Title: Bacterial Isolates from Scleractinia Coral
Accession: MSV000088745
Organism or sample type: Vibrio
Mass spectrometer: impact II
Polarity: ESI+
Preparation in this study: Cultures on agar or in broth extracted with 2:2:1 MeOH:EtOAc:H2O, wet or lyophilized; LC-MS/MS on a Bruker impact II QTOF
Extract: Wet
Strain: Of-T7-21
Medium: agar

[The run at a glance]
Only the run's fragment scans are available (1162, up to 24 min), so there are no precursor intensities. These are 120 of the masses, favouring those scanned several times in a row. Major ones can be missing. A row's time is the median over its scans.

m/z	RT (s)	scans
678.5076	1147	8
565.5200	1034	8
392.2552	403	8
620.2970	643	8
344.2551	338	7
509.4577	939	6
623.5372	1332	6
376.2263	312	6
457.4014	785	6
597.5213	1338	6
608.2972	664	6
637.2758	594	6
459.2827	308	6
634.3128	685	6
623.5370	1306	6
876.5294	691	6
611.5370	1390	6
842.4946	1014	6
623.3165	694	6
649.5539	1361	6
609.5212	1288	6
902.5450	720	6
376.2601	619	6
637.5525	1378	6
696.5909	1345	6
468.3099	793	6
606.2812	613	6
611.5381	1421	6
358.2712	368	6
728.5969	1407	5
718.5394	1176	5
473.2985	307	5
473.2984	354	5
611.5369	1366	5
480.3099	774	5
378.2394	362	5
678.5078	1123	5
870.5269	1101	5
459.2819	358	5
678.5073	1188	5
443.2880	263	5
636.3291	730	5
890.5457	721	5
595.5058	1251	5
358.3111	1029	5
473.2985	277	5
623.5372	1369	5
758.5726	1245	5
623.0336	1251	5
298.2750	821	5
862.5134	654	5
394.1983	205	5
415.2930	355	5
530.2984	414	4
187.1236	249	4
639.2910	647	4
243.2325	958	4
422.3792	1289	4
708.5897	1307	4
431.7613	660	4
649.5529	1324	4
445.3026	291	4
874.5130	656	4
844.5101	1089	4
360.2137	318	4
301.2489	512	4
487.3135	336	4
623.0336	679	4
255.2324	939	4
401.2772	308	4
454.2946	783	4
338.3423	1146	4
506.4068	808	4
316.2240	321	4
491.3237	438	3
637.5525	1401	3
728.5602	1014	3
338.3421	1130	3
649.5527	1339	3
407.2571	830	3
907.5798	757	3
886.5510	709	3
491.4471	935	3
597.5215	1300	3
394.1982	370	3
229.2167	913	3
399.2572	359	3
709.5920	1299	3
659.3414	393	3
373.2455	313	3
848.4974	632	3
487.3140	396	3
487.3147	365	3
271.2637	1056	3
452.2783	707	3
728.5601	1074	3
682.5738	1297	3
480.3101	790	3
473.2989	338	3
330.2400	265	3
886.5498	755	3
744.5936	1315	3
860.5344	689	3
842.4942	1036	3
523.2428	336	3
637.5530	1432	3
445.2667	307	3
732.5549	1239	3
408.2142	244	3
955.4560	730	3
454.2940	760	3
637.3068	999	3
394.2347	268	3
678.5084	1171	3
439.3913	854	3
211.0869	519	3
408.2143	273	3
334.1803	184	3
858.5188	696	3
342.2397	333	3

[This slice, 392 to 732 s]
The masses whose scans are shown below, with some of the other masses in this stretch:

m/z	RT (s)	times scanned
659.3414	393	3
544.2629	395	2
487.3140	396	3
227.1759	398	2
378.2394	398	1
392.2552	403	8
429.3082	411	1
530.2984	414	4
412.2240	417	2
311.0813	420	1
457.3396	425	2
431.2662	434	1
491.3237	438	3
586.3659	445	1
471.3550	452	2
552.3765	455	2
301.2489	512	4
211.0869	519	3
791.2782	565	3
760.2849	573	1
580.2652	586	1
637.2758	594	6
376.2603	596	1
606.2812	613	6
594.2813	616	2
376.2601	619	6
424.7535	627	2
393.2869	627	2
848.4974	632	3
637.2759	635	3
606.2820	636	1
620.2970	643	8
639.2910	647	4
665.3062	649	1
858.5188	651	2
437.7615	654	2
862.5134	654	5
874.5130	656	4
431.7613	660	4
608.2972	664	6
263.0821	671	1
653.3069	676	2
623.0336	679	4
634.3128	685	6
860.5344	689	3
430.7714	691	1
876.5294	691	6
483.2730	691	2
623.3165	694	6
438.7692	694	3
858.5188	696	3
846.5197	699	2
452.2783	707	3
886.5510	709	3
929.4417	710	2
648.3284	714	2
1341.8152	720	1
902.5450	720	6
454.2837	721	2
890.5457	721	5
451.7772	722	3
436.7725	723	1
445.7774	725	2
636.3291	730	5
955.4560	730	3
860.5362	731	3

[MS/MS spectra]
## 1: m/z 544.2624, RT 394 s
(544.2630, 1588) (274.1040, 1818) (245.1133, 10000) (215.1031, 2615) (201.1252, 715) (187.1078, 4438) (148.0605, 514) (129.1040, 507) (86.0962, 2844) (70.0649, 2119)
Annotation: By mass alone: 86.0962 C5H12N+, 70.0649 C4H8N+. Possible markers: 86.0962 (leucine or isoleucine immonium), 70.0649 (proline immonium). No confident formula. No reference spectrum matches.

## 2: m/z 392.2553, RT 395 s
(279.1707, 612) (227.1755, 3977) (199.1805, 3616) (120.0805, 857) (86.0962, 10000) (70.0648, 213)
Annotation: [M+H]+ of C21H33N3O4; a weak lead is Leu-Leu-Phe, CC(C)CC(N)C(=O)NC(CC(C)C)C(=O)NC(Cc1ccccc1)C(=O)O or something close to it. Likely class: Polypeptides.
Possible structures for C21H33N3O4 [M+H]+ (probability):
  Leu-Leu-Phe, CC(C)CC(N)C(=O)NC(CC(C)C)C(=O)NC(Cc1ccccc1)C(=O)O 0.21
  Ile-Leu-Phe, CCC(C)C(N)C(=O)NC(CC(C)C)C(=O)NC(Cc1ccccc1)C(=O)O 0.05
  Leu-Ile-Phe, CCC(C)C(NC(=O)C(N)CC(C)C)C(=O)NC(Cc1ccccc1)C(=O)O 0.05
  Ile-Ile-Phe, CCC(C)C(N)C(=O)NC(C(=O)NC(Cc1ccccc1)C(=O)O)C(C)CC 0.04
  other 0.65
Peak assignments:
  m/z 86.0962 C5H12N+
  m/z 120.0805 C8H10N+
  m/z 199.1805 C11H23N2O+ (C10H11NO3 lost)
  m/z 227.1755 C12H23N2O2+ (C9H11NO2 lost)
  m/z 279.1707 C15H23N2O3+ (C6H11NO lost)

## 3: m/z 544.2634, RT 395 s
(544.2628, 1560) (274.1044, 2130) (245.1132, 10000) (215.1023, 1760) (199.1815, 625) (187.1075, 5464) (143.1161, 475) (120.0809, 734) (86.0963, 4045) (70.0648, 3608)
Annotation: By mass alone: 120.0809 C8H10N+, 86.0963 C5H12N+, 70.0648 C4H8N+. Possible markers: 86.0963 (leucine or isoleucine immonium), 70.0648 (proline immonium). No confident formula. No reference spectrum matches.

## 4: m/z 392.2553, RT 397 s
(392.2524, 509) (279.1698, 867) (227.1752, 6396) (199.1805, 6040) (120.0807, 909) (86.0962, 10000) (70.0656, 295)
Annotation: [M+H]+ of C21H33N3O4; a weak lead is Leu-Leu-Phe, CC(C)CC(N)C(=O)NC(CC(C)C)C(=O)NC(Cc1ccccc1)C(=O)O or something close to it. Likely class: Polypeptides.
Possible structures for C21H33N3O4 [M+H]+ (probability):
  Leu-Leu-Phe, CC(C)CC(N)C(=O)NC(CC(C)C)C(=O)NC(Cc1ccccc1)C(=O)O 0.21
  Ile-Leu-Phe, CCC(C)C(N)C(=O)NC(CC(C)C)C(=O)NC(Cc1ccccc1)C(=O)O 0.05
  Leu-Ile-Phe, CCC(C)C(NC(=O)C(N)CC(C)C)C(=O)NC(Cc1ccccc1)C(=O)O 0.05
  Ile-Ile-Phe, CCC(C)C(N)C(=O)NC(C(=O)NC(Cc1ccccc1)C(=O)O)C(C)CC 0.04
  other 0.65
Peak assignments:
  m/z 86.0962 C5H12N+
  m/z 120.0807 C8H10N+
  m/z 199.1805 C11H23N2O+ (C10H11NO3 lost)
  m/z 227.1752 C12H23N2O2+ (C9H11NO2 lost)
  m/z 279.1698 C15H23N2O3+ (C6H11NO lost)
  m/z 392.2524 precursor

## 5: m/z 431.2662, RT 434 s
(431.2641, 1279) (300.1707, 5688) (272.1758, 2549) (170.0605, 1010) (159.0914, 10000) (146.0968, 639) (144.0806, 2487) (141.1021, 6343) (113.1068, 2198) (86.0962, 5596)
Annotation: Ion C23H35N4O4+, likely [M+H]+ of C23H34N4O4; structure open.
Possible structures for C23H34N4O4 [M+H]+ (probability):
  CCC(C)C(N)C(=O)NC(Cc1c[nH]c2ccccc12)C(=O)NC(C(=O)O)C(C)CC 0.06
  CCC(C)C(NC(=O)C(Cc1c[nH]c2ccccc12)NC(=O)C(N)CC(C)C)C(=O)O 0.04
  other 0.90
Peak assignments:
  m/z 86.0962 C5H12N+
  m/z 113.1068 C6H13N2+
  m/z 141.1021 C7H13N2O+
  m/z 144.0806 C10H10N+
  m/z 146.0968 C10H12N+
  m/z 159.0914 C10H11N2+
  m/z 170.0605 C11H8NO+
  m/z 272.1758 C16H22N3O+ (C7H13NO3 lost)
  m/z 300.1707 C17H22N3O2+ (C6H13NO2 lost)
  m/z 431.2641 precursor

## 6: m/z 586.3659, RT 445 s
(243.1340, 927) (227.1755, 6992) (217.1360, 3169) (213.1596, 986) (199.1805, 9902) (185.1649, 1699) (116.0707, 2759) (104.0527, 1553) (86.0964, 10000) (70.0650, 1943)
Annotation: By mass alone: 116.0707 C5H10NO2+, 86.0964 C5H12N+, 70.0650 C4H8N+. Possible markers: 86.0964 (leucine or isoleucine immonium), 70.0650 (proline immonium). No confident formula. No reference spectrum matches.

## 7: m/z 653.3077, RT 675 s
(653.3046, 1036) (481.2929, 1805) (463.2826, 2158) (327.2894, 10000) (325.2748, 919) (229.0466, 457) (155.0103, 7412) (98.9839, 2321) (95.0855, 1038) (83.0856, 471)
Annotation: By mass alone: 95.0855 C7H11+. Tentative formulas, best first: C38H46NaO8+, score 0.17. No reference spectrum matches.

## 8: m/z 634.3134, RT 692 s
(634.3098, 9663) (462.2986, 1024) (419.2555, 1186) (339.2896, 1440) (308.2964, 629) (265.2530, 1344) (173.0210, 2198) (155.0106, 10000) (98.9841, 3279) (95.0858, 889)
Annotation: By mass alone: 95.0858 C7H11+. No confident formula. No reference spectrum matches.

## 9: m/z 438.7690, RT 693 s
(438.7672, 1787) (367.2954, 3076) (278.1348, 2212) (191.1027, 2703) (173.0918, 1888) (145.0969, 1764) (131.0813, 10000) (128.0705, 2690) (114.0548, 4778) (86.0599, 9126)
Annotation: By mass alone: 173.0918 C7H13N2O3+, 145.0969 C6H13N2O2+, 131.0813 C5H11N2O2+, 128.0705 C6H10NO2+, 114.0548 C5H8NO2+, 86.0599 C4H8NO+. No confident formula. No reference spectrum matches.

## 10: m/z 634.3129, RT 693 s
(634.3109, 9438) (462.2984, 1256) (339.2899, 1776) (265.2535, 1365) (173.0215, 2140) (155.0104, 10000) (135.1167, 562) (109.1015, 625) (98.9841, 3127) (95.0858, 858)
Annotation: By mass alone: 135.1167 C10H15+, 109.1015 C8H13+, 95.0858 C7H11+. No confident formula. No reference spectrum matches.

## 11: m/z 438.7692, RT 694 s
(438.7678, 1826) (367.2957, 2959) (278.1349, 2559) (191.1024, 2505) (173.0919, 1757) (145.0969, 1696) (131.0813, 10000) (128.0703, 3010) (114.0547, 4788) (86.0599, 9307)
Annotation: By mass alone: 173.0919 C7H13N2O3+, 145.0969 C6H13N2O2+, 131.0813 C5H11N2O2+, 114.0547 C5H8NO2+, 86.0599 C4H8NO+. No confident formula. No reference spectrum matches.

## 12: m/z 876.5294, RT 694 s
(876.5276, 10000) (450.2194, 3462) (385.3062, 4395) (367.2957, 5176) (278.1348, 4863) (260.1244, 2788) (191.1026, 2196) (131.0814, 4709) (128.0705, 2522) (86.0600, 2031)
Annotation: Ion C40H74N7O14+, likely [M+H]+ of C40H73N7O14; structure open.
Possible structures for C40H73N7O14 [M+H]+ (probability):
  CCCCCCCCCCCCCC(O)CC(=O)NC(CCCN(O)C(C)=O)C(=O)NC(CCCN(O)C(C)=O)C(=O)NC(CO)C(=O)NC(CCCN(O)C(C)=O)C(=O)O (in silico) 0.20
  other 0.80
Peak assignments:
  m/z 86.0600 C4H8NO+
  m/z 128.0705 C6H10NO2+
  m/z 131.0814 C5H11N2O2+
  m/z 191.1026 C7H15N2O4+
  m/z 367.2957 C21H39N2O3+
  m/z 876.5276 precursor

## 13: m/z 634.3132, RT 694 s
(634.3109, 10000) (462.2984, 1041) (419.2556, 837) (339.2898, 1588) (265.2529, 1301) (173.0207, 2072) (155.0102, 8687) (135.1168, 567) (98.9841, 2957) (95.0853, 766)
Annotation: By mass alone: 135.1168 C10H15+, 95.0853 C7H11+. No confident formula. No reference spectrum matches.

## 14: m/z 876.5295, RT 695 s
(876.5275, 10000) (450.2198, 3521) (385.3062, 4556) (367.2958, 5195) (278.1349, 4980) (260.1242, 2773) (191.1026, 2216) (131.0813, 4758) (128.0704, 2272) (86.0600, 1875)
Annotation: Ion C40H74N7O14+, likely [M+H]+ of C40H73N7O14; structure open.
Possible structures for C40H73N7O14 [M+H]+ (probability):
  CCCCCCCCCCCCCC(O)CC(=O)NC(CCCN(O)C(C)=O)C(=O)NC(CCCN(O)C(C)=O)C(=O)NC(CO)C(=O)NC(CCCN(O)C(C)=O)C(=O)O (in silico) 0.20
  other 0.80
Peak assignments:
  m/z 86.0600 C4H8NO+
  m/z 128.0704 C6H10NO2+
  m/z 131.0813 C5H11N2O2+
  m/z 191.1026 C7H15N2O4+
  m/z 367.2958 C21H39N2O3+
  m/z 876.5275 precursor

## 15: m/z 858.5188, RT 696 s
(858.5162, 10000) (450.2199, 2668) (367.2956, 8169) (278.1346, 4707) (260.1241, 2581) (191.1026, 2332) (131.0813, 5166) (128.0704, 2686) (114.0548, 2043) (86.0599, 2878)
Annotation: Elutes with scan 12, and together they fit one molecule, C40H73N7O14, as [M+H]+ there and [M+H-H2O]+ here. So this ion is probably C40H72N7O13+.
Possible structures for C40H71N7O13 [M+H]+ (probability):
  CCCCCCC=CCCCCCCCC(=O)NC(CCCN(O)C(C)=O)C(=O)NC(CCCN(O)C(C)=O)C(=O)NC(CO)C(=O)NC(CCCN(O)C(C)=O)C(=O)O (in silico) 0.21
  other 0.79
Peak assignments:
  m/z 86.0599 C4H8NO+
  m/z 114.0548 C5H8NO2+
  m/z 128.0704 C6H10NO2+
  m/z 131.0813 C5H11N2O2+
  m/z 191.1026 C7H15N2O4+
  m/z 367.2956 C21H39N2O3+
  m/z 858.5162 precursor

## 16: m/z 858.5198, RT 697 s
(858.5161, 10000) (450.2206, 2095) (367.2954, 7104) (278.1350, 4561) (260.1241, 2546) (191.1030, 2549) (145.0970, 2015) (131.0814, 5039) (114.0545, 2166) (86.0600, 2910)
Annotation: Elutes with scan 12, and together they fit one molecule, C40H73N7O14, as [M+H]+ there and [M+H-H2O]+ here. So this ion is probably C40H72N7O13+.
Peak assignments:
  m/z 86.0600 C4H8NO+
  m/z 114.0545 C5H8NO2+
  m/z 131.0814 C5H11N2O2+
  m/z 145.0970 C6H13N2O2+
  m/z 367.2954 C21H39N2O3+
  m/z 858.5161 precursor

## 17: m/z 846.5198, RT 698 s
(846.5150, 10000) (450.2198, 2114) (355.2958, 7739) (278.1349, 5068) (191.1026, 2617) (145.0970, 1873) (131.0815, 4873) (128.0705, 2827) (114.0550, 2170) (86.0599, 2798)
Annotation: Ion C39H72N7O13+, likely [M+H]+ of C39H71N7O13; structure open. Likely class: Carboxylic acids and derivatives.
Possible structures for C39H71N7O13 [M+H]+ (probability):
  CCCCCCCCCCCCCCC(=O)NC(CCCN(O)C(C)=O)C(=O)NC(CCCN(O)C(C)=O)C(=O)NC(CO)C(=O)NC(CCCN(O)C(C)=O)C(=O)O (in silico) 0.11
  CC(=O)N(O)CCCC(NC(=O)C(CO)NC(=O)C(CCCN(O)C(C)=O)NC(=O)C(CCCN(O)C(C)=O)NC(=O)CCCCCCCCCCCC(C)C)C(=O)O (in silico) 0.06
  CCC(C)CCCCCCCCCCC(=O)NC(CCCN(O)C(C)=O)C(=O)NC(CCCN(O)C(C)=O)C(=O)NC(CO)C(=O)NC(CCCN(O)C(C)=O)C(=O)O (in silico) 0.03
  other 0.80
Peak assignments:
  m/z 86.0599 C4H8NO+
  m/z 114.0550 C5H8NO2+
  m/z 128.0705 C6H10NO2+
  m/z 131.0815 C5H11N2O2+
  m/z 145.0970 C6H13N2O2+
  m/z 191.1026 C7H15N2O4+
  m/z 355.2958 C20H39N2O3+
  m/z 846.5150 precursor

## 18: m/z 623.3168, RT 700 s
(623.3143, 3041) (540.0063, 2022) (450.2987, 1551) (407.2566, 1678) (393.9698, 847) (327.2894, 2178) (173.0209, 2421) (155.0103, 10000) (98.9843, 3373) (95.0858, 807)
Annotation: By mass alone: 95.0858 C7H11+. Tentative formulas, best first: C27H53NaO12P+, score 0.32. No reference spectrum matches.

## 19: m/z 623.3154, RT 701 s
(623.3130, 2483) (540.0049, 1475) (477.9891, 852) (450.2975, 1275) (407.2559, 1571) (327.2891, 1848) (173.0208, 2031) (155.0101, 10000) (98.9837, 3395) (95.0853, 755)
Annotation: By mass alone: 95.0853 C7H11+. No confident formula. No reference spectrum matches.

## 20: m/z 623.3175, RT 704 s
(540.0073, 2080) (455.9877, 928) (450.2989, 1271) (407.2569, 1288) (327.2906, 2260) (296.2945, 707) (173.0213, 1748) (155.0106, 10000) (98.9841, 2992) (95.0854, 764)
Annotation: By mass alone: 95.0854 C7H11+. Tentative formulas, best first: C27H53NaO12P+, score 0.45. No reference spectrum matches.

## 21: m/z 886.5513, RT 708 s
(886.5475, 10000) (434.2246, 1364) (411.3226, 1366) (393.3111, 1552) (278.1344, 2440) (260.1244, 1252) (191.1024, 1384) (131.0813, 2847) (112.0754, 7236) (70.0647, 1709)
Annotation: By mass alone: 131.0813 C5H11N2O2+, 70.0647 C4H8N+. Possible markers: 70.0647 (proline immonium). No confident formula. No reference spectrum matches.

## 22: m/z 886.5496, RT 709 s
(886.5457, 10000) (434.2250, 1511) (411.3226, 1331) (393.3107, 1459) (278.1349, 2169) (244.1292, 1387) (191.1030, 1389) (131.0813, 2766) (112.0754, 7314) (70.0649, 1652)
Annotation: By mass alone: 131.0813 C5H11N2O2+, 70.0649 C4H8N+. Possible markers: 70.0649 (proline immonium). No confident formula. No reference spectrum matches.

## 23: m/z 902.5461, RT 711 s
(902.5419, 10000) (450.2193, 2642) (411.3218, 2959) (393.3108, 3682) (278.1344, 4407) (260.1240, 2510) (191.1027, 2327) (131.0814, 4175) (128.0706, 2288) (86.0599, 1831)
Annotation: Ion C42H76N7O14+, likely [M+H]+ of C42H75N7O14; structure open.
Possible structures for C42H75N7O14 [M+H]+ (probability):
  CCCCCCC=CCCCCCCCC(O)CC(=O)NC(CCCN(O)C(C)=O)C(=O)NC(CCCN(O)C(C)=O)C(=O)NC(CO)C(=O)NC(CCCN(O)C(C)=O)C(=O)O (in silico) 0.11
  other 0.89
Peak assignments:
  m/z 86.0599 C4H8NO+
  m/z 128.0706 C6H10NO2+
  m/z 131.0814 C5H11N2O2+
  m/z 191.1027 C7H15N2O4+
  m/z 393.3108 C23H41N2O3+
  m/z 902.5419 precursor

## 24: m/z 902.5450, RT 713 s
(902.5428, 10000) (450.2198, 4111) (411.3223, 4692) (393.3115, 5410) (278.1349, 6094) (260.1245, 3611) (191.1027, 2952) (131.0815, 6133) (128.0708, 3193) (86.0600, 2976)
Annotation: Ion C42H76N7O14+, likely [M+H]+ of C42H75N7O14; structure open.
Possible structures for C42H75N7O14 [M+H]+ (probability):
  CCCCCCC=CCCCCCCCC(O)CC(=O)NC(CCCN(O)C(C)=O)C(=O)NC(CCCN(O)C(C)=O)C(=O)NC(CO)C(=O)NC(CCCN(O)C(C)=O)C(=O)O (in silico) 0.11
  other 0.89
Peak assignments:
  m/z 86.0600 C4H8NO+
  m/z 128.0708 C6H10NO2+
  m/z 131.0815 C5H11N2O2+
  m/z 191.1027 C7H15N2O4+
  m/z 393.3115 C23H41N2O3+
  m/z 902.5428 precursor

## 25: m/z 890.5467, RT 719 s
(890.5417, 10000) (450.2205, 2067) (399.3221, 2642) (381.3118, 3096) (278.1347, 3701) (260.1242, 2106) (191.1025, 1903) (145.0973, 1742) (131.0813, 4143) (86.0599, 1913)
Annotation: Tentative composition C41H76N7O14+.
Peak assignments:
  m/z 86.0599 C4H8NO+
  m/z 131.0813 C5H11N2O2+
  m/z 145.0973 C6H13N2O2+
  m/z 191.1025 C7H15N2O4+
  m/z 381.3118 C22H41N2O3+
  m/z 890.5417 precursor

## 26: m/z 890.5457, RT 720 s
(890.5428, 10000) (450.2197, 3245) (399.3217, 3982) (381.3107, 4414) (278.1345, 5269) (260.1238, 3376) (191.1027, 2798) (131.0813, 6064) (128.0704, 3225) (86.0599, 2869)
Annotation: Tentative composition C41H76N7O14+.
Peak assignments:
  m/z 86.0599 C4H8NO+
  m/z 128.0704 C6H10NO2+
  m/z 131.0813 C5H11N2O2+
  m/z 191.1027 C7H15N2O4+
  m/z 381.3107 C22H41N2O3+
  m/z 890.5428 precursor

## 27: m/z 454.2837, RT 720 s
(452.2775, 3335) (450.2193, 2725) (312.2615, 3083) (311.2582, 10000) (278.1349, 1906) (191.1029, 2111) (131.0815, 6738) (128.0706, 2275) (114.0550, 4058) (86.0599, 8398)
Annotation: By mass alone: 131.0815 C5H11N2O2+, 128.0706 C6H10NO2+, 114.0550 C5H8NO2+, 86.0599 C4H8NO+. No confident formula. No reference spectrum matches.

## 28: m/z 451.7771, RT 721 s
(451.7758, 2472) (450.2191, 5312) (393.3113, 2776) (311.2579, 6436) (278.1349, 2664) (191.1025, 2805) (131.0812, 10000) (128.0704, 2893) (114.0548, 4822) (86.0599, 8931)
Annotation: By mass alone: 131.0812 C5H11N2O2+, 128.0704 C6H10NO2+, 114.0548 C5H8NO2+, 86.0599 C4H8NO+. No confident formula. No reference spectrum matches.

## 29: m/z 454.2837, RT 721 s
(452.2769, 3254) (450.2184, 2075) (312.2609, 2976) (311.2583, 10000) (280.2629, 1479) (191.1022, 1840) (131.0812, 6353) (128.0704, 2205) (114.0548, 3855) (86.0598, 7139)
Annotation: Tentative composition C21H43NO7P+. The selected precursor is its M+2 isotope peak.

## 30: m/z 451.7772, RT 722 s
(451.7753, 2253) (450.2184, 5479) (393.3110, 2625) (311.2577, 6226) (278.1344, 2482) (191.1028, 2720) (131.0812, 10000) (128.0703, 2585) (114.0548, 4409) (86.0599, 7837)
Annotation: By mass alone: 131.0812 C5H11N2O2+, 114.0548 C5H8NO2+, 86.0599 C4H8NO+. No confident formula. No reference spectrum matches.

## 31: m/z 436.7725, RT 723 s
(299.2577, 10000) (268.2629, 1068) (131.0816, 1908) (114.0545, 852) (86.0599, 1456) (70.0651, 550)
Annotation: By mass alone: 131.0816 C5H11N2O2+, 114.0545 C5H8NO2+, 86.0599 C4H8NO+, 70.0651 C4H8N+. No confident formula. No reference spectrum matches.

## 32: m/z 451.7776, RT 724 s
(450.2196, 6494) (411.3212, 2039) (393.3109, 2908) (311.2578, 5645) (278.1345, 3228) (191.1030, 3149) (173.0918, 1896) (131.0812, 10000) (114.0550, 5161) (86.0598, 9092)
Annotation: By mass alone: 173.0918 C7H13N2O3+, 131.0812 C5H11N2O2+, 114.0550 C5H8NO2+, 86.0598 C4H8NO+. No confident formula. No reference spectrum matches.

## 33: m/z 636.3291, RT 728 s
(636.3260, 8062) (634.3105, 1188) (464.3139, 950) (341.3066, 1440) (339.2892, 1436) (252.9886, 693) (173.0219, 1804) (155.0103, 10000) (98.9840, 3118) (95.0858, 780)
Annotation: By mass alone: 95.0858 C7H11+. Tentative formulas, best first: C31H52NNaO9P+, score 0.10. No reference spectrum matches.

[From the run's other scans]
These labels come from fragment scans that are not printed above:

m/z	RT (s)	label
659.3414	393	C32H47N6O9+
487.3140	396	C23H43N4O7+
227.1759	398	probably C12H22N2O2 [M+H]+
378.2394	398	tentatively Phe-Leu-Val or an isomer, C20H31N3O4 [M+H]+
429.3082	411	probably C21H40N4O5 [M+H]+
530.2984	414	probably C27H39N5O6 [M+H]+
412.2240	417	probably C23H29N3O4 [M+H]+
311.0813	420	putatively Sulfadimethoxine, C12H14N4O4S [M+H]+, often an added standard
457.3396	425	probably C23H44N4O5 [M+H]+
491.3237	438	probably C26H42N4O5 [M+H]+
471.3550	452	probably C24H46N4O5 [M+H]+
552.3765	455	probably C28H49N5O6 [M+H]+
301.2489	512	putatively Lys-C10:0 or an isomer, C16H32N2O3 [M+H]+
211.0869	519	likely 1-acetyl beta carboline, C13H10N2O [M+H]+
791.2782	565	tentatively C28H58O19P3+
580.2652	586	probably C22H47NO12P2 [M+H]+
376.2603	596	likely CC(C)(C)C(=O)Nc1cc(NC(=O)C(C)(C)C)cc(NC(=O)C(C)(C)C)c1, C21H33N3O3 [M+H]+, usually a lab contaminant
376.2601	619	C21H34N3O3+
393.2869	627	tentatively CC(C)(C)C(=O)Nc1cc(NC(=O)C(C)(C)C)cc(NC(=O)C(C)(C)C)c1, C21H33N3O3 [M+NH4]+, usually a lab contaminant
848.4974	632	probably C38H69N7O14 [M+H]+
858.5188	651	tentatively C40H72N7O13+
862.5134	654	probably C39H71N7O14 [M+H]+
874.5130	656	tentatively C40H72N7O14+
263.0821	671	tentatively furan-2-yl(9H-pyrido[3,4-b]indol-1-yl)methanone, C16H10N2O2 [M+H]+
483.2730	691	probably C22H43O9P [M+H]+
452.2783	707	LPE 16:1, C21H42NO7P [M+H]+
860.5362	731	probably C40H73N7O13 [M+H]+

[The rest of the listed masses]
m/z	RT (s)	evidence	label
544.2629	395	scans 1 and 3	no label
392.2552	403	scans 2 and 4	tentatively Leu-Leu-Phe or an isomer, C21H33N3O4 [M+H]+
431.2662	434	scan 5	probably C23H34N4O4 [M+H]+
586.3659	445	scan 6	no label
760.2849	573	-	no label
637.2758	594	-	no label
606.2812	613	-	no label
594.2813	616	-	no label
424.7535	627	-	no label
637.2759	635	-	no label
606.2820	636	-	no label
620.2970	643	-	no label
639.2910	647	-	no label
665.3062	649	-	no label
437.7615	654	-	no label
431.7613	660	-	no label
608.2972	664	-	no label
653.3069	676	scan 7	no label
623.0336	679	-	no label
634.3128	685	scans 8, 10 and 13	no label
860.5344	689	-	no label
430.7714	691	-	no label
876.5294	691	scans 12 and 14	probably C40H73N7O14 [M+H]+
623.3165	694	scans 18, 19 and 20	no label
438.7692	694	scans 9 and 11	no label
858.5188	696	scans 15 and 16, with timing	probably [M+H-H2O]+ of the molecule that gives 876.5294 (C40H73N7O14)
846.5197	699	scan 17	probably C39H71N7O13 [M+H]+
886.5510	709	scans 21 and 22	no label
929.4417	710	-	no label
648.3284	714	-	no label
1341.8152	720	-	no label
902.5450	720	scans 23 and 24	probably C42H75N7O14 [M+H]+
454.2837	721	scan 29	perhaps an isotope peak of C21H43NO7P+
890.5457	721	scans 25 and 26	tentatively C41H76N7O14+
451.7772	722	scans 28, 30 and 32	no label
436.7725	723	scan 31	no label
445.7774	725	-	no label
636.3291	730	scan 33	no label
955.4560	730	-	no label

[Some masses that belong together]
- At 691 s, 2 masses probably come from one molecule, C40H73N7O14: 876.5294 [M+H]+ and 858.5188 [M+H-H2O]+.